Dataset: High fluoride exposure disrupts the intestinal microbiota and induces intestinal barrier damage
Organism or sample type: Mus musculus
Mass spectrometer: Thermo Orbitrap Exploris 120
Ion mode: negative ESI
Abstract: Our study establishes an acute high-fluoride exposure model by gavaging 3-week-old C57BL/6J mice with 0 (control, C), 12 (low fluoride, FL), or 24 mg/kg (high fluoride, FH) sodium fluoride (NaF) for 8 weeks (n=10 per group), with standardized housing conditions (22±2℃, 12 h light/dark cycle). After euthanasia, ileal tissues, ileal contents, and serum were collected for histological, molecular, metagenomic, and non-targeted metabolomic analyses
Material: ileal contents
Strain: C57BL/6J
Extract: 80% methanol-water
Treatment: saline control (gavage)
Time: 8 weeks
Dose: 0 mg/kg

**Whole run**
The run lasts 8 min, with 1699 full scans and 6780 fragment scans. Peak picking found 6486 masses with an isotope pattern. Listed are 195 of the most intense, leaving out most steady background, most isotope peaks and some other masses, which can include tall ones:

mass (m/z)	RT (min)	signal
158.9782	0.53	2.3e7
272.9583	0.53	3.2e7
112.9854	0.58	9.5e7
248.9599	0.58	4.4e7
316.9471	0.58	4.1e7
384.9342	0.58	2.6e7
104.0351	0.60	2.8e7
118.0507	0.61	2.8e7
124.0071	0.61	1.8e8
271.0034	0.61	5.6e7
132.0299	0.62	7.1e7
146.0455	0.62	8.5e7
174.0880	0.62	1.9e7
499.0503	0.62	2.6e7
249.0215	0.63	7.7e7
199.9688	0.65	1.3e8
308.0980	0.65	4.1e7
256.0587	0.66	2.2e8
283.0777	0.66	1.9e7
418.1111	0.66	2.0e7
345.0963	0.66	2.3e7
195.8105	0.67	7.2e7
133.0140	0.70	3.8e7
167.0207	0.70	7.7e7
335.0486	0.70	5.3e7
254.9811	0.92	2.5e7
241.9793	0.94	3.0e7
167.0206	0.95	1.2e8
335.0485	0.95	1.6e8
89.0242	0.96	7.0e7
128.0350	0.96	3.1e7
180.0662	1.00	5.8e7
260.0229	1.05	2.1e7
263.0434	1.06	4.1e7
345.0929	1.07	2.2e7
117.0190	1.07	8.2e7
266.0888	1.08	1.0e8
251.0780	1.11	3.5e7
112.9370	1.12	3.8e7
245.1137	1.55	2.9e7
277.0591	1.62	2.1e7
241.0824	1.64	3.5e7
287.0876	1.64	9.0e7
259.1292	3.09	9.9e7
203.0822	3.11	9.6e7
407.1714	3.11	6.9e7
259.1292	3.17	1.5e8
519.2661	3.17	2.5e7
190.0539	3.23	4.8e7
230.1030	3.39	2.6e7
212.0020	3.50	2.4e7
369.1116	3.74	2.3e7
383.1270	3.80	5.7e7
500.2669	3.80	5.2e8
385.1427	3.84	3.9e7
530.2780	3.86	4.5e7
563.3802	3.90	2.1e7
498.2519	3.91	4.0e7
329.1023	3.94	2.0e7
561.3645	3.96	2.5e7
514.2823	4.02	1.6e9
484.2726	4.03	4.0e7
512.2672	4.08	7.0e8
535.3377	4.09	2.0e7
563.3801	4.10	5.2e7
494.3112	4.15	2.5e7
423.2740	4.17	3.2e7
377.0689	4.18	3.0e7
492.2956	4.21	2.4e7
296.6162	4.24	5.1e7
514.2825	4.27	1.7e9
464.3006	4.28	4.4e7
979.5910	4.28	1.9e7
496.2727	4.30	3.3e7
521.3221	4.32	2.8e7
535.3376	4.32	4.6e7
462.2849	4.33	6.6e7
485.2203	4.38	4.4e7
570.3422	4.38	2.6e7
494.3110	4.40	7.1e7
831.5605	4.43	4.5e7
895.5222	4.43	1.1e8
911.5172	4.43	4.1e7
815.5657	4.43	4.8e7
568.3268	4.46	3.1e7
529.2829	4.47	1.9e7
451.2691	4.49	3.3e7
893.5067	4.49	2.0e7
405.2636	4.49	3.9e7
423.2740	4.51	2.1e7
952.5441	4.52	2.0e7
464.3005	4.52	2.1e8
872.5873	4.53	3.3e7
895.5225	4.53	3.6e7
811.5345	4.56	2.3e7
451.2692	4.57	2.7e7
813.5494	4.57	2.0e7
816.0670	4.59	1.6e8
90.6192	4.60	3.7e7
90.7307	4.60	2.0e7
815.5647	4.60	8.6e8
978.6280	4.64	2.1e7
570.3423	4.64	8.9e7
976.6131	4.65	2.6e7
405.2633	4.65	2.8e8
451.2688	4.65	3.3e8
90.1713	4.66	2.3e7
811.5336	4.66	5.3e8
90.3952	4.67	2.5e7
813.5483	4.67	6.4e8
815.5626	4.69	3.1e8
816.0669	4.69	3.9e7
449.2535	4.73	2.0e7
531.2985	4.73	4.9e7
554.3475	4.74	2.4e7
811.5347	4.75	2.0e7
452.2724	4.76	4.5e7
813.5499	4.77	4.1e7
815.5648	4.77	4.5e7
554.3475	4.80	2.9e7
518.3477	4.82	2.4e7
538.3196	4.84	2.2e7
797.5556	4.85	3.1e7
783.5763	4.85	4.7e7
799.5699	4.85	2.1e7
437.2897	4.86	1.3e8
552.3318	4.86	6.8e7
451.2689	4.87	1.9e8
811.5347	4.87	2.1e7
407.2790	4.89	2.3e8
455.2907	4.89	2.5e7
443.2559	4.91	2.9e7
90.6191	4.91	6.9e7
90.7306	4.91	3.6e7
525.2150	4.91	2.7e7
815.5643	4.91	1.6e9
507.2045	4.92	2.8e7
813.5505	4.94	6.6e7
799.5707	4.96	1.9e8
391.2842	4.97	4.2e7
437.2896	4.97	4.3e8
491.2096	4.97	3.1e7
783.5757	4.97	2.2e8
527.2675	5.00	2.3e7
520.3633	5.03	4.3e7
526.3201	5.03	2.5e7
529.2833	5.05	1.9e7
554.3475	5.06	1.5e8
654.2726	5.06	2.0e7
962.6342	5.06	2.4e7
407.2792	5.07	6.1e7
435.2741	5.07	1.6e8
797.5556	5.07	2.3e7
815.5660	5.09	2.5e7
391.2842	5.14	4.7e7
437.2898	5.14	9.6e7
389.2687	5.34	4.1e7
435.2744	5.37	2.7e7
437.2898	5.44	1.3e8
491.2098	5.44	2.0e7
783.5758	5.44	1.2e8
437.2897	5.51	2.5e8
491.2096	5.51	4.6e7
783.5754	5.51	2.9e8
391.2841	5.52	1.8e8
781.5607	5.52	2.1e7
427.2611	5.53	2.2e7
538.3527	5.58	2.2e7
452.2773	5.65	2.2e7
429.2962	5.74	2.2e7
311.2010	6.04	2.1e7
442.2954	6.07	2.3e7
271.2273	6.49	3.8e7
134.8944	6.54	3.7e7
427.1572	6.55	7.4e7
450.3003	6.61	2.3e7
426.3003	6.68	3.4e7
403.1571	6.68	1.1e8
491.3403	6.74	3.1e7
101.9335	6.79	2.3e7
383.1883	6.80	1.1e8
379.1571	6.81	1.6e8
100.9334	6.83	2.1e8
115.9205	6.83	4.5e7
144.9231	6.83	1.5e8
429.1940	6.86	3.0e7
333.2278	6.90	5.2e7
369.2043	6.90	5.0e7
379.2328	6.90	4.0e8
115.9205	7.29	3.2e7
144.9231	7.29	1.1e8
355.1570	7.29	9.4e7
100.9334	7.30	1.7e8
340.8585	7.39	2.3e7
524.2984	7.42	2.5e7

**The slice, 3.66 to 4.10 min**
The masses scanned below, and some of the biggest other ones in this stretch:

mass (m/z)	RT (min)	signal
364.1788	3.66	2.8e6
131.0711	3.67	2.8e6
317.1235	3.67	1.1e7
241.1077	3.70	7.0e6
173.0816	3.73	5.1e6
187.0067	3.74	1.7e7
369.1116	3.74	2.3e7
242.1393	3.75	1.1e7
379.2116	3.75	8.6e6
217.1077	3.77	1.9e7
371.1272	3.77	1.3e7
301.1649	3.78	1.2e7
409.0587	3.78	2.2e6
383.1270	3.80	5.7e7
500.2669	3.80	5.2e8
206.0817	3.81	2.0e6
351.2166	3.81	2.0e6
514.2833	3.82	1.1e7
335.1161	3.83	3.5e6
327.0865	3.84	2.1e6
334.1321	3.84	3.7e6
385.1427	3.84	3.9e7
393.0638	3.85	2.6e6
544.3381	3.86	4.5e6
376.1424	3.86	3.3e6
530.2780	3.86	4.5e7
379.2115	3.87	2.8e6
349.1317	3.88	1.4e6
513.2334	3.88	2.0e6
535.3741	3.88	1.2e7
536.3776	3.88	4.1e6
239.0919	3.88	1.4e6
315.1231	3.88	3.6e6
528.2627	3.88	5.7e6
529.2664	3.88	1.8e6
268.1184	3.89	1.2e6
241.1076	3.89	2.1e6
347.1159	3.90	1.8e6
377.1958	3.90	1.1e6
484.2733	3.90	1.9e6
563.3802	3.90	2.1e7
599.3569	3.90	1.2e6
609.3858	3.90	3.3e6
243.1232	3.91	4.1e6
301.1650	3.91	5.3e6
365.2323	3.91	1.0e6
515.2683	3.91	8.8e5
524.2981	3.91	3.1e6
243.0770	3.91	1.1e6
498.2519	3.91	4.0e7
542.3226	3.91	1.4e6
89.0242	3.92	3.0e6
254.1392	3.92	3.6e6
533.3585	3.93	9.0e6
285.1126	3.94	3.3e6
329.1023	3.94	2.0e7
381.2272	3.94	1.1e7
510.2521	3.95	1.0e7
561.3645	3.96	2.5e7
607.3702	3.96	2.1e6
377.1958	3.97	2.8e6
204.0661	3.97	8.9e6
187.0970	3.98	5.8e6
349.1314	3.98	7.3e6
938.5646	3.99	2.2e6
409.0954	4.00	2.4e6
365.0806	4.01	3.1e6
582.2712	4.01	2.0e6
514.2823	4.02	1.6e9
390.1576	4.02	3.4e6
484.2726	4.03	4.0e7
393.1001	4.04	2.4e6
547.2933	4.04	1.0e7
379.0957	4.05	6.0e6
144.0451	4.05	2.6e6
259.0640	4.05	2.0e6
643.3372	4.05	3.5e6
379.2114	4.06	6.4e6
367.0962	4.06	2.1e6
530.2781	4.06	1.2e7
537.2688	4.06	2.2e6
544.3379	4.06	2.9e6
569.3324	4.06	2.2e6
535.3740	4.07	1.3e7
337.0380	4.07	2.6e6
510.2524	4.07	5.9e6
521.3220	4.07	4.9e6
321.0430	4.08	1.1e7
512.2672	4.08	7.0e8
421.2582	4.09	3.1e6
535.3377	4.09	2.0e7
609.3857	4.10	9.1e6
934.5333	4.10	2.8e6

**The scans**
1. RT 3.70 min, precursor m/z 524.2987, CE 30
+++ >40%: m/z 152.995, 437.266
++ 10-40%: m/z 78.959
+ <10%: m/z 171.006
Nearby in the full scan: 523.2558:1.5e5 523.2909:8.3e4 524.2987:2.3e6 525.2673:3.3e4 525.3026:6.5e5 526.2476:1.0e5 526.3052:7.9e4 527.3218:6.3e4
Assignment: [M-H]- of LPS 18:0, C24H48NO9P; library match, given at the level the spectrum supports. Belongs to lysophosphatidylserine.

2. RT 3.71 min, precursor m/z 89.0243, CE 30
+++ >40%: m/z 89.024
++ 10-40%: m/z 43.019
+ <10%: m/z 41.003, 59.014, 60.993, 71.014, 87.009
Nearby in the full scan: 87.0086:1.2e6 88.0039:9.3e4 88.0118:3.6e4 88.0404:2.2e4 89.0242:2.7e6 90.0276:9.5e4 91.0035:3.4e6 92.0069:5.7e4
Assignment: Composition C3H5O3-; not identified further. Estimated probability 1.00.

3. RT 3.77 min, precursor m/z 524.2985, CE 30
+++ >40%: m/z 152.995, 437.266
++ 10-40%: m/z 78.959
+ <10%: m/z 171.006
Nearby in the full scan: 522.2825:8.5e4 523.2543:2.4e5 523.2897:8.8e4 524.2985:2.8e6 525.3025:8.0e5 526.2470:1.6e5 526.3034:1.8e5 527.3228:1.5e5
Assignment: LPS 18:0, C24H48NO9P, [M-H]- (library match). Class: lysophosphatidylserine.

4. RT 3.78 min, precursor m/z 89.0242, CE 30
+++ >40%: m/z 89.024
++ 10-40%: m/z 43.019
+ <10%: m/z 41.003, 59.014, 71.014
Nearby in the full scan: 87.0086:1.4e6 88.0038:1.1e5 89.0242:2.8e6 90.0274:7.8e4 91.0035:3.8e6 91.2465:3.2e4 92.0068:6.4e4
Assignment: Composition C3H5O3-; not identified further. Estimated probability 1.00.

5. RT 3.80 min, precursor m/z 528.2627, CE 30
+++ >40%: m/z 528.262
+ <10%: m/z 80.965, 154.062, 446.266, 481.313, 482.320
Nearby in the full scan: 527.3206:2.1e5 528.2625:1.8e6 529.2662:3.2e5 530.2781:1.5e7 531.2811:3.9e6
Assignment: Ion formula probably C26H42NO8S-. A better scan would help confirm this. Estimated probability 0.82.
Structure candidates for C26H43NO8S [M-H]-, most likely first: CC(C=CC(=O)NCCS(=O)(=O)O)C1CCC2C3C(O)C(O)C4CC(O)CCC4(C)C3CC(O)C12C: 0.19; CC(CCC(=O)NCCS(=O)(=O)O)C1CCC2C3C(O)C(O)C4CC(=O)CCC4(C)C3CC(O)C12C: 0.03; other: 0.78

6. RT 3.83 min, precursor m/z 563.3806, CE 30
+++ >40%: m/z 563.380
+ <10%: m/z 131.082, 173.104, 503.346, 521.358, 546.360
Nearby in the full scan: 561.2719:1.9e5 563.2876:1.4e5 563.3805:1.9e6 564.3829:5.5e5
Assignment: [M-H]- of C30H52N4O6; probably Arg-CA, CC(CCC(=O)NC(CCCNC(=N)N)C(=O)O)C1CCC2C3C(O)CC4CC(O)CCC4(C)C3CC(O)C12C or a near isomer. Estimated probability 0.88. Likely class: Steroids and steroid derivatives.

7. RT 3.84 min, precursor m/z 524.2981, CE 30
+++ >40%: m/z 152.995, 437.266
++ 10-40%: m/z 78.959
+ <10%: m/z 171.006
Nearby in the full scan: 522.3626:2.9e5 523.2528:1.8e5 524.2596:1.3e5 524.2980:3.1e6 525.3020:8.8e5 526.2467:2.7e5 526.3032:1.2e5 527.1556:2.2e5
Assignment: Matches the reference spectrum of LPS 18:0: C24H48NO9P, ion [M-H]-. Belongs to lysophosphatidylserine.

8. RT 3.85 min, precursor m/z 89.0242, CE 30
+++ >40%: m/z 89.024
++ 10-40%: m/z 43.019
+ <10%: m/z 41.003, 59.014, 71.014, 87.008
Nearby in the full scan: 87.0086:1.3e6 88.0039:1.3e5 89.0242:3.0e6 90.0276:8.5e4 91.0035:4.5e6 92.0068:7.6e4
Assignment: Composition C3H5O3-; not identified further. Estimated probability 1.00.

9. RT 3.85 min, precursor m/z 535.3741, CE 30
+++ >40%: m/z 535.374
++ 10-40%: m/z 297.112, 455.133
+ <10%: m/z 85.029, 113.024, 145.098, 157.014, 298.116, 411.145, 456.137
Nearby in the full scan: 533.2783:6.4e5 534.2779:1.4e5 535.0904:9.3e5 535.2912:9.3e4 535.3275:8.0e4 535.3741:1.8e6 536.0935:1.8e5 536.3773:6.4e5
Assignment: Ion formula probably C30H51N2O6-. A better scan would help confirm this.

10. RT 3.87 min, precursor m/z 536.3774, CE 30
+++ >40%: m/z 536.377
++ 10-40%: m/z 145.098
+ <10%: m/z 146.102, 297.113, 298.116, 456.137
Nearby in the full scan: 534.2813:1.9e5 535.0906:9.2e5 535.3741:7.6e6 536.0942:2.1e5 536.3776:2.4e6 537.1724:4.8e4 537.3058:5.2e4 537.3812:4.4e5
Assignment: Ion C30H51N2O6-, likely [M-H]- of C30H52N2O6; structure open. The selected precursor is its M+1 isotope peak. Estimated probability 0.71.

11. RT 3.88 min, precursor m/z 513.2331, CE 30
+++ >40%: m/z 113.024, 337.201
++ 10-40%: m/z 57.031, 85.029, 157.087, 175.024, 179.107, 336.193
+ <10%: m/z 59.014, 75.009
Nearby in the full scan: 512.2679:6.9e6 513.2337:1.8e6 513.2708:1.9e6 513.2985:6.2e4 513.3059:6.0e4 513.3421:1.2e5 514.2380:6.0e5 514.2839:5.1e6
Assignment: Composition C25H37O11-; not identified further. Estimated probability 0.98.

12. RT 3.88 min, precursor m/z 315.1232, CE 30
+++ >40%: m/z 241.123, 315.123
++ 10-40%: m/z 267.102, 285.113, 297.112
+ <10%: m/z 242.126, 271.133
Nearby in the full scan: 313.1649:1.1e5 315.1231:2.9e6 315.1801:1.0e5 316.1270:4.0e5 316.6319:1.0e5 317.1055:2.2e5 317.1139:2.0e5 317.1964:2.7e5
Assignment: Ion C18H19O5-, likely [M-H]- of C18H20O5; structure open. Estimated probability 0.99.

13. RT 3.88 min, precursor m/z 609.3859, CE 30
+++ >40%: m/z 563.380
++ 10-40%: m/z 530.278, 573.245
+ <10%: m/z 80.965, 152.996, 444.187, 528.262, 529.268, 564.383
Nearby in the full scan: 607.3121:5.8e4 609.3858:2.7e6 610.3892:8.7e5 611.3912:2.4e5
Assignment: Elutes with scan 6, and the two masses fit one molecule, C30H52N4O6, as [M-H]- there and [M+HCOO]- here. So this ion is probably C31H53N4O8-.

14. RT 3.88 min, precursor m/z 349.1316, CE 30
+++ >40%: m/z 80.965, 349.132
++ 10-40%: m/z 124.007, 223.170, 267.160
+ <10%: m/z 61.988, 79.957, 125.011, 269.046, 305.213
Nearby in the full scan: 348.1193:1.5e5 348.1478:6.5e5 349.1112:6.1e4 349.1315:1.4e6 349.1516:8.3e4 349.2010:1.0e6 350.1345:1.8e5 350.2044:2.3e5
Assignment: Ranked ion formulas (unconfirmed): C15H25O7S-, score 0.16.

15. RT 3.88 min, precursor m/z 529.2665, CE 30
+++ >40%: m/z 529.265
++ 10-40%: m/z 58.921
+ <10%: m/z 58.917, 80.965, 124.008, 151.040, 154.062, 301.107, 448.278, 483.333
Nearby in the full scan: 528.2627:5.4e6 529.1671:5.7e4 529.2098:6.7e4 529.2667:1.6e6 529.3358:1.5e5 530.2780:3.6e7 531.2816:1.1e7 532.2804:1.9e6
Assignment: Ion formula probably C26H42NO8S-. The selected precursor is its M+1 isotope peak.

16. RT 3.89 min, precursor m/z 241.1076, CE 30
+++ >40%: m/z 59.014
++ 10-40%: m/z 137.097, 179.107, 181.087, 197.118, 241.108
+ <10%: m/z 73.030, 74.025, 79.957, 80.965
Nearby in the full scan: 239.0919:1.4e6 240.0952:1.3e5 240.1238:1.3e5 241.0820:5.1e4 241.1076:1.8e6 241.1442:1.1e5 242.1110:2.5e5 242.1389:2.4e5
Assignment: Composition C12H17O5-; not identified further. Estimated probability 1.00.

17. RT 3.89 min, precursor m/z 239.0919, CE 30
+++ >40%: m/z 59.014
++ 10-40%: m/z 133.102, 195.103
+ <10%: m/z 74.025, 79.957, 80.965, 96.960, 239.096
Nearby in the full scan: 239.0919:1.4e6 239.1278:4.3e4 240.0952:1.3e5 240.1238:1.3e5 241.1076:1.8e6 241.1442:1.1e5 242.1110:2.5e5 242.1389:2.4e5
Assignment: Ion C12H15O5-, likely [M-H]- of C12H16O5; structure open. Estimated probability 0.95.
Structure candidates for C12H16O5 [M-H]-, most likely first: O=C(O)CC=CCC1C(=O)CCC1CC(=O)O (in silico): 0.12; 2-carboxyethyl-5-furanpentanoic acid, O=C(O)CCCCc1ccc(CCC(=O)O)o1: 0.07; O=C(O)CC1CCC2OC3CC2(CCC3=O)O1: 0.07; O=C(O)CC1CCC2OC3CC2(CC2OC23)O1: 0.05; 3-methyl-5-carboxypropyl-2-furanpropanoic acid, Cc1cc(CCCC(=O)O)oc1CCC(=O)O: 0.03; other: 0.66

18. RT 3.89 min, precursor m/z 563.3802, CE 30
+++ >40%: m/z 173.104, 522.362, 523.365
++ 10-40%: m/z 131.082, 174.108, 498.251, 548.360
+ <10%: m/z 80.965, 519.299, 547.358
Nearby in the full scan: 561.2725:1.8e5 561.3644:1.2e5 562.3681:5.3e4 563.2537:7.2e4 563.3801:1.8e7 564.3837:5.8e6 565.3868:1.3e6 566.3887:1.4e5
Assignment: Composition C30H51N4O6-; not identified further.

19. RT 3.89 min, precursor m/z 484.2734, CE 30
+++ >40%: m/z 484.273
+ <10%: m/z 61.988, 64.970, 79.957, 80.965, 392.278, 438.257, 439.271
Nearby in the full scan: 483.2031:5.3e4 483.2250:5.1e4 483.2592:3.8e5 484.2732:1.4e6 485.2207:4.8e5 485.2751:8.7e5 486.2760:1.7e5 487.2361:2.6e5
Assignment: Ion formula probably C25H42NO6S-. Another ion of the same compound would help confirm this.

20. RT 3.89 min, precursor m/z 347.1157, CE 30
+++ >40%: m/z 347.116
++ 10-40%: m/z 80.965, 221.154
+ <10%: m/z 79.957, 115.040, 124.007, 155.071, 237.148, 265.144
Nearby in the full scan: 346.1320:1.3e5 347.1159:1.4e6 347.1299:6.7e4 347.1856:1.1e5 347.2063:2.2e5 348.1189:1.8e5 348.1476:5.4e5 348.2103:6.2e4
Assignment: Ranked ion formulas (unconfirmed): C15H23O7S-, score 0.75. The first would be C15H24O7S as [M-H]-.

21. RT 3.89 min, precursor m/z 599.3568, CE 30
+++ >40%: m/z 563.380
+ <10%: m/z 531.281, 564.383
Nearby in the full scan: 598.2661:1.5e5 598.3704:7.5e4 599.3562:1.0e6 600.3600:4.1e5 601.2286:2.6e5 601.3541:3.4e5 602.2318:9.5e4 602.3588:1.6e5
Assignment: Appears at about the same time as scan 6, and together they fit one molecule, C30H52N4O6, as [M-H]- there and [M+Cl]- here. The ion is then C30H52ClN4O6-.

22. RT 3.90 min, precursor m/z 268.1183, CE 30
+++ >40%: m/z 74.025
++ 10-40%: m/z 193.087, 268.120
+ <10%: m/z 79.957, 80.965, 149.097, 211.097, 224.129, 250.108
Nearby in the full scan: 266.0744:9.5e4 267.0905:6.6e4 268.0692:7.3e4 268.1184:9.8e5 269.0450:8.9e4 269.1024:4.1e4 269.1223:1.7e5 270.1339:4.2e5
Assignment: Composition C13H18NO5-; not identified further. Estimated probability 1.00. Likely class: Carboxylic acids and derivatives.

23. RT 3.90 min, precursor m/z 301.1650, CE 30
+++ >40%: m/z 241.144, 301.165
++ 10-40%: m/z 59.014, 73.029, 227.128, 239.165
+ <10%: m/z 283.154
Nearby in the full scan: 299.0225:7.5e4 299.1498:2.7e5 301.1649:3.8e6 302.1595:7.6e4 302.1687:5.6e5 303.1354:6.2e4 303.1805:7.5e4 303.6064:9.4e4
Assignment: Composition C15H25O6-; not identified further. Estimated probability 1.00.

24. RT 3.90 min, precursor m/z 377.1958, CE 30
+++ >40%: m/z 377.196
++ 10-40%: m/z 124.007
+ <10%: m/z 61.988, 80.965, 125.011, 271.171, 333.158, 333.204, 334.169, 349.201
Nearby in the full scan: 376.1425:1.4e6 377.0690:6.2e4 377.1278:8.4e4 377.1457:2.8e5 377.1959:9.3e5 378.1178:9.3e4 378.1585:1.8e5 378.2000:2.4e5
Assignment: Ion formula probably C21H29O6-. Another ion of the same compound would help confirm this.

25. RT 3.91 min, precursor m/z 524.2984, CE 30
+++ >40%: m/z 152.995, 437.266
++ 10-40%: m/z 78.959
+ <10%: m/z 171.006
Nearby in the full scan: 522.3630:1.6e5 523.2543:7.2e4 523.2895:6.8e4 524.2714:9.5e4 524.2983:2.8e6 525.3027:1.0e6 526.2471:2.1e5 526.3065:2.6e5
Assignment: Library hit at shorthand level: LPS 18:0 | C24H48NO9P | [M-H]-. Class: lysophosphatidylserine.

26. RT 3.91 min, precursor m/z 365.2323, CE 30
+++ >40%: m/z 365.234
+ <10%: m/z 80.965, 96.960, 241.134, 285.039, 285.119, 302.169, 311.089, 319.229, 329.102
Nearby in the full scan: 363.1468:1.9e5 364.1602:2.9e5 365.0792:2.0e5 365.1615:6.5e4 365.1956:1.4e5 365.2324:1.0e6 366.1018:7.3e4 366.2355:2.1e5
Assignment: Ion formula probably C21H33O5-. Another ion of the same compound would help confirm this.

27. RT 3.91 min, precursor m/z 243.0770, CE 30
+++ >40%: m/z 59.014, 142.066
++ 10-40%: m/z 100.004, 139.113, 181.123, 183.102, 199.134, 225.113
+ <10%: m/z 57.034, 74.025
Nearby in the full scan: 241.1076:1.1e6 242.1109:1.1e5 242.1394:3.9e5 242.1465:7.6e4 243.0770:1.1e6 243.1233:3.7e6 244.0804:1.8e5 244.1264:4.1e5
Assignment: Ion formula probably C13H11N2O3-. This spectrum alone may not be enough to confirm it. Estimated probability 0.84. The spectrum may be mixed.
Structure candidates for C13H12N2O3 [M-H]-, most likely first: Indolyl-3-acryloylglycine, O=C(O)CNC(=O)C=Cc1c[nH]c2ccccc12: 0.20; 2-[3-(1H-indol-2-yl)prop-2-enoylamino]acetic acid, O=C(O)CNC(=O)C=Cc1cc2ccccc2[nH]1: 0.15; 2-[(2-quinolin-2-ylacetyl)amino]acetic acid, O=C(O)CNC(=O)Cc1ccc2ccccc2n1: 0.06; 5-[(1R)-1-(1H-indol-3-yl)ethyl]-1,3-oxazolidine-2,4-dione, CC(c1c[nH]c2ccccc12)C1OC(=O)NC1=O: 0.05; other: 0.54

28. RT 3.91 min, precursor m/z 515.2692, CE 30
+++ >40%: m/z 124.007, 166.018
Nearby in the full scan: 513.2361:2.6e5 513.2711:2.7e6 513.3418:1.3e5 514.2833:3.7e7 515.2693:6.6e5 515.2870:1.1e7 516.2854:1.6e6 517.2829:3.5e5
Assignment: Ion formula probably C23H39N4O9-. Another ion of the same compound would help confirm this. The spectrum may be mixed.

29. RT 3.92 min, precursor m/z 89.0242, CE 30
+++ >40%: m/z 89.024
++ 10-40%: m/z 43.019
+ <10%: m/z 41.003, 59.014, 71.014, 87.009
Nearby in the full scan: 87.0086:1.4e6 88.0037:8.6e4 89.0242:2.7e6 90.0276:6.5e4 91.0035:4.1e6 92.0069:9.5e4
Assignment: Composition C3H5O3-; not identified further. Estimated probability 1.00.

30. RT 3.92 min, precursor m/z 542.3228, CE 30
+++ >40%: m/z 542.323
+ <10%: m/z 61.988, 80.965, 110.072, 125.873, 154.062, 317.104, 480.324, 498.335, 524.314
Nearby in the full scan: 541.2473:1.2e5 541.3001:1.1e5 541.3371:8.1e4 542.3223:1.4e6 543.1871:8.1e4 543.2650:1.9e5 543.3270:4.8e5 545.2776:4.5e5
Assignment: Composition C30H44N3O6-; not identified further. Estimated probability 0.95. Likely class: Steroids and steroid derivatives.

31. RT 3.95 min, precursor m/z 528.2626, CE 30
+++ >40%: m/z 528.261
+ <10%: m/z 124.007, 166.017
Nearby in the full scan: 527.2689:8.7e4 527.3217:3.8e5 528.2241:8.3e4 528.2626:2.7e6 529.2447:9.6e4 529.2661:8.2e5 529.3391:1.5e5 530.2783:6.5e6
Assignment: Ion formula probably C26H42NO8S-. Estimated probability 0.81.

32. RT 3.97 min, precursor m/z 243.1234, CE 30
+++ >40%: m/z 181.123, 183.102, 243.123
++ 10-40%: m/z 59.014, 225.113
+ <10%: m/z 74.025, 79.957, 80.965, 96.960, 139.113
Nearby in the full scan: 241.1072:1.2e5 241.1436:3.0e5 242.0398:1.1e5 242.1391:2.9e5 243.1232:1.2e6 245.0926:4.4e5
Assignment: Composition C12H19O5-; not identified further. Estimated probability 1.00.

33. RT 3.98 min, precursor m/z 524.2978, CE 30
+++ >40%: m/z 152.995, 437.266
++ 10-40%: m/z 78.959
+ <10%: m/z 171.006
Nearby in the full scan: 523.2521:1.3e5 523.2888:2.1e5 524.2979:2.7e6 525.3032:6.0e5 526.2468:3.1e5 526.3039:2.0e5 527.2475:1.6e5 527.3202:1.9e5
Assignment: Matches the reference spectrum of LPS 18:0: C24H48NO9P, ion [M-H]-. Belongs to lysophosphatidylserine.

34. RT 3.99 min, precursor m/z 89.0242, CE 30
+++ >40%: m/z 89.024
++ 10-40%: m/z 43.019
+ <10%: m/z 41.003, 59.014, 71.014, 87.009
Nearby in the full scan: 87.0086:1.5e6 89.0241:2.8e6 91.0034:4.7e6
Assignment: Composition C3H5O3-; not identified further. Estimated probability 1.00.

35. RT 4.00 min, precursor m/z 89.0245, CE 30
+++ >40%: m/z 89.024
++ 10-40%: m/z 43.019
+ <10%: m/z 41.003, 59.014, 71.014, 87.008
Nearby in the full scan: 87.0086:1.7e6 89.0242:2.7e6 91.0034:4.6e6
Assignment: Composition C3H5O3-; not identified further. Estimated probability 1.00.

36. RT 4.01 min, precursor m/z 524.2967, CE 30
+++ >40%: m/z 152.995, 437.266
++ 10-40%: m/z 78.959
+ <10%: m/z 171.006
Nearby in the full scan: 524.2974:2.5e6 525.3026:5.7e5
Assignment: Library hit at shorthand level: LPS 18:0 | C24H48NO9P | [M-H]-. (lysophosphatidylserine)

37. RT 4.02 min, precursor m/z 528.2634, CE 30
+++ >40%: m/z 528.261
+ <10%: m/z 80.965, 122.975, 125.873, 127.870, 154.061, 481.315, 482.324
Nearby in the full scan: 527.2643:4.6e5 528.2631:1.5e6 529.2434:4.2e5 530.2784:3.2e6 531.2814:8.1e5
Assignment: Ion formula probably C26H42NO8S-. A better scan would help confirm this.

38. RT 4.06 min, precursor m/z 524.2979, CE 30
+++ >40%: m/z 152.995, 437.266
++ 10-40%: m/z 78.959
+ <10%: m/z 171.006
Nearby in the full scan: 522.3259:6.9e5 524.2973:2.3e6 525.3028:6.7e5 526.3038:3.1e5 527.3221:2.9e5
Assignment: C24H48NO9P, seen as [M-H]-: LPS 18:0. Class: lysophosphatidylserine.

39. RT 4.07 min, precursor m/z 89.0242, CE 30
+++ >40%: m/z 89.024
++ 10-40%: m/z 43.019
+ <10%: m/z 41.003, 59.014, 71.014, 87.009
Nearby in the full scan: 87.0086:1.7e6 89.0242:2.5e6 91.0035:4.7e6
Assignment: Composition C3H5O3-; not identified further. Estimated probability 1.00.

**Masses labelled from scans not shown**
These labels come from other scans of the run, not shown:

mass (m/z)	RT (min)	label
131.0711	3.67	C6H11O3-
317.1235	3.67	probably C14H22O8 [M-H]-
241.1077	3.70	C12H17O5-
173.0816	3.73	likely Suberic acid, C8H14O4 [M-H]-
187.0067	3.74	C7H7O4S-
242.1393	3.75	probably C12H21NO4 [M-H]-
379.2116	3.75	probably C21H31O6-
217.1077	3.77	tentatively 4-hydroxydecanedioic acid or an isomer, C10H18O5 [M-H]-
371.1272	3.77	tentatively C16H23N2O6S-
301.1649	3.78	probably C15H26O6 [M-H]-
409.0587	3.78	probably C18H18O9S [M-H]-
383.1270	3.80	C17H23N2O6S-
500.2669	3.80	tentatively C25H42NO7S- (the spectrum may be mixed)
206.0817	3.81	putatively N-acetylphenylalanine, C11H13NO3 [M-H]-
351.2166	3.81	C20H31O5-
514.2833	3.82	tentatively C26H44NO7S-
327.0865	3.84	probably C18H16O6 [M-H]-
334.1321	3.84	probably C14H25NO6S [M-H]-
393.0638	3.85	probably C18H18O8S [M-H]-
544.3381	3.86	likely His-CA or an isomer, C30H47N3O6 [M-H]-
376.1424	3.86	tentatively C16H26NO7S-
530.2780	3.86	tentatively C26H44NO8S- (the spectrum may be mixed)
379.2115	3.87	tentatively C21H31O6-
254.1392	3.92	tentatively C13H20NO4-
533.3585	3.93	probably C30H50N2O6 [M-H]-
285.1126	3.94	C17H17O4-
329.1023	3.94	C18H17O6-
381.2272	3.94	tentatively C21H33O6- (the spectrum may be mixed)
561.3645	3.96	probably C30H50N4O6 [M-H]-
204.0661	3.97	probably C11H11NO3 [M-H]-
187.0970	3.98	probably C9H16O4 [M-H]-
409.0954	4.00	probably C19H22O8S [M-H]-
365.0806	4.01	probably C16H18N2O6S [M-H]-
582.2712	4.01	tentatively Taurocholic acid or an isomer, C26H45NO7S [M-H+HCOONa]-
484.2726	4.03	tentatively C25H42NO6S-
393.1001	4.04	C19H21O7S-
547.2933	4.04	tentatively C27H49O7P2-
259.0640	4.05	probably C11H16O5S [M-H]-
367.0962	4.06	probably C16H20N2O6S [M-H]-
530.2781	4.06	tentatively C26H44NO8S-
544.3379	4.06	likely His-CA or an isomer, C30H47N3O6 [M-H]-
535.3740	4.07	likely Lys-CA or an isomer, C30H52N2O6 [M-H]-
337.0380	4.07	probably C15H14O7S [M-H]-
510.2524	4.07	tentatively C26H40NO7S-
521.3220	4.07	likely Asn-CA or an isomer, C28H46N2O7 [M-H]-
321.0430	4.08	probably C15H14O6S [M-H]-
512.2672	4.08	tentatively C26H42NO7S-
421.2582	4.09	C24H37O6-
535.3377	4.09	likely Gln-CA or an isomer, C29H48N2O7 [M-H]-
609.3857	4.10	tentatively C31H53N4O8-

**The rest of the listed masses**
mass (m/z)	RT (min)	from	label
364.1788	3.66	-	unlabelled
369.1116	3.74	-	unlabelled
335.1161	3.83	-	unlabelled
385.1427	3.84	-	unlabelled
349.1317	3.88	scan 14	unlabelled
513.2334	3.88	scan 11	C25H37O11-
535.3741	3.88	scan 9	tentatively C30H51N2O6-
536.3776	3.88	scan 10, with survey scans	probably an isotope peak of 535.3741
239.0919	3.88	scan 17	probably C12H16O5 [M-H]-
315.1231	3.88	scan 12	probably C18H20O5 [M-H]-
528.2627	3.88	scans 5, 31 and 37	tentatively C26H42NO8S-
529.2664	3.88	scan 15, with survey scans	probably an isotope peak of 528.2627
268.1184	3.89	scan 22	C13H18NO5-
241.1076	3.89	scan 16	C12H17O5-
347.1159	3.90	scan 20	unlabelled
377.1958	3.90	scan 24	tentatively C21H29O6-
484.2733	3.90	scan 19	tentatively C25H42NO6S-
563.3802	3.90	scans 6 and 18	likely Arg-CA or an isomer, C30H52N4O6 [M-H]-
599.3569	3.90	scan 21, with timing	probably [M+Cl]- of the molecule that gives 563.3802 (likely Arg-CA or an isomer)
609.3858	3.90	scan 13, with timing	probably [M+HCOO]- of the molecule that gives 563.3802 (likely Arg-CA or an isomer)
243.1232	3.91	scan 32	C12H19O5-
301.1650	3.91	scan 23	C15H25O6-
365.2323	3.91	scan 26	tentatively C21H33O5-
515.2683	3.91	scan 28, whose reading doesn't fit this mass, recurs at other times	unlabelled (perhaps background, or a peak's tail)
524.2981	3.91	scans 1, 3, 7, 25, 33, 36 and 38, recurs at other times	putatively LPS 18:0, C24H48NO9P [M-H]- (perhaps background, or a peak's tail)
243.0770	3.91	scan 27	tentatively C13H11N2O3- (the spectrum may be mixed)
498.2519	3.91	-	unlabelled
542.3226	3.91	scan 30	C30H44N3O6-
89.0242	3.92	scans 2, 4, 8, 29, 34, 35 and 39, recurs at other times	C3H5O3- (perhaps background, or a peak's tail)
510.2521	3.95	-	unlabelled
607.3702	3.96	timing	probably [M+HCOO]- of the molecule that gives 561.3645 (C30H50N4O6)
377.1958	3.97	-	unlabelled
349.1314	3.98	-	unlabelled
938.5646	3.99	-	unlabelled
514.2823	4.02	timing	probably [M-H]- of the molecule that gives 582.2712 (tentatively Taurocholic acid or an isomer)
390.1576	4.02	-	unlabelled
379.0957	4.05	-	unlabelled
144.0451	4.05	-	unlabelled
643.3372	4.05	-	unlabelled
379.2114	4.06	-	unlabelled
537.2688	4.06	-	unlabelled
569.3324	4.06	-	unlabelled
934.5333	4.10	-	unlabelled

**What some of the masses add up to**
- At 3.90 min, 3 masses probably come from one molecule, likely Arg-CA or an isomer (C30H52N4O6): 563.3802 [M-H]-, 609.3858 [M+HCOO]- and 599.3569 [M+Cl]-.
- At 3.96 min, 2 masses probably come from one molecule, C30H50N4O6: 561.3645 [M-H]- and 607.3702 [M+HCOO]-.
- At 4.01 min, 2 masses probably come from one molecule, tentatively Taurocholic acid or an isomer (C26H45NO7S): 582.2712 [M-H+HCOONa]- and 514.2823 [M-H]-.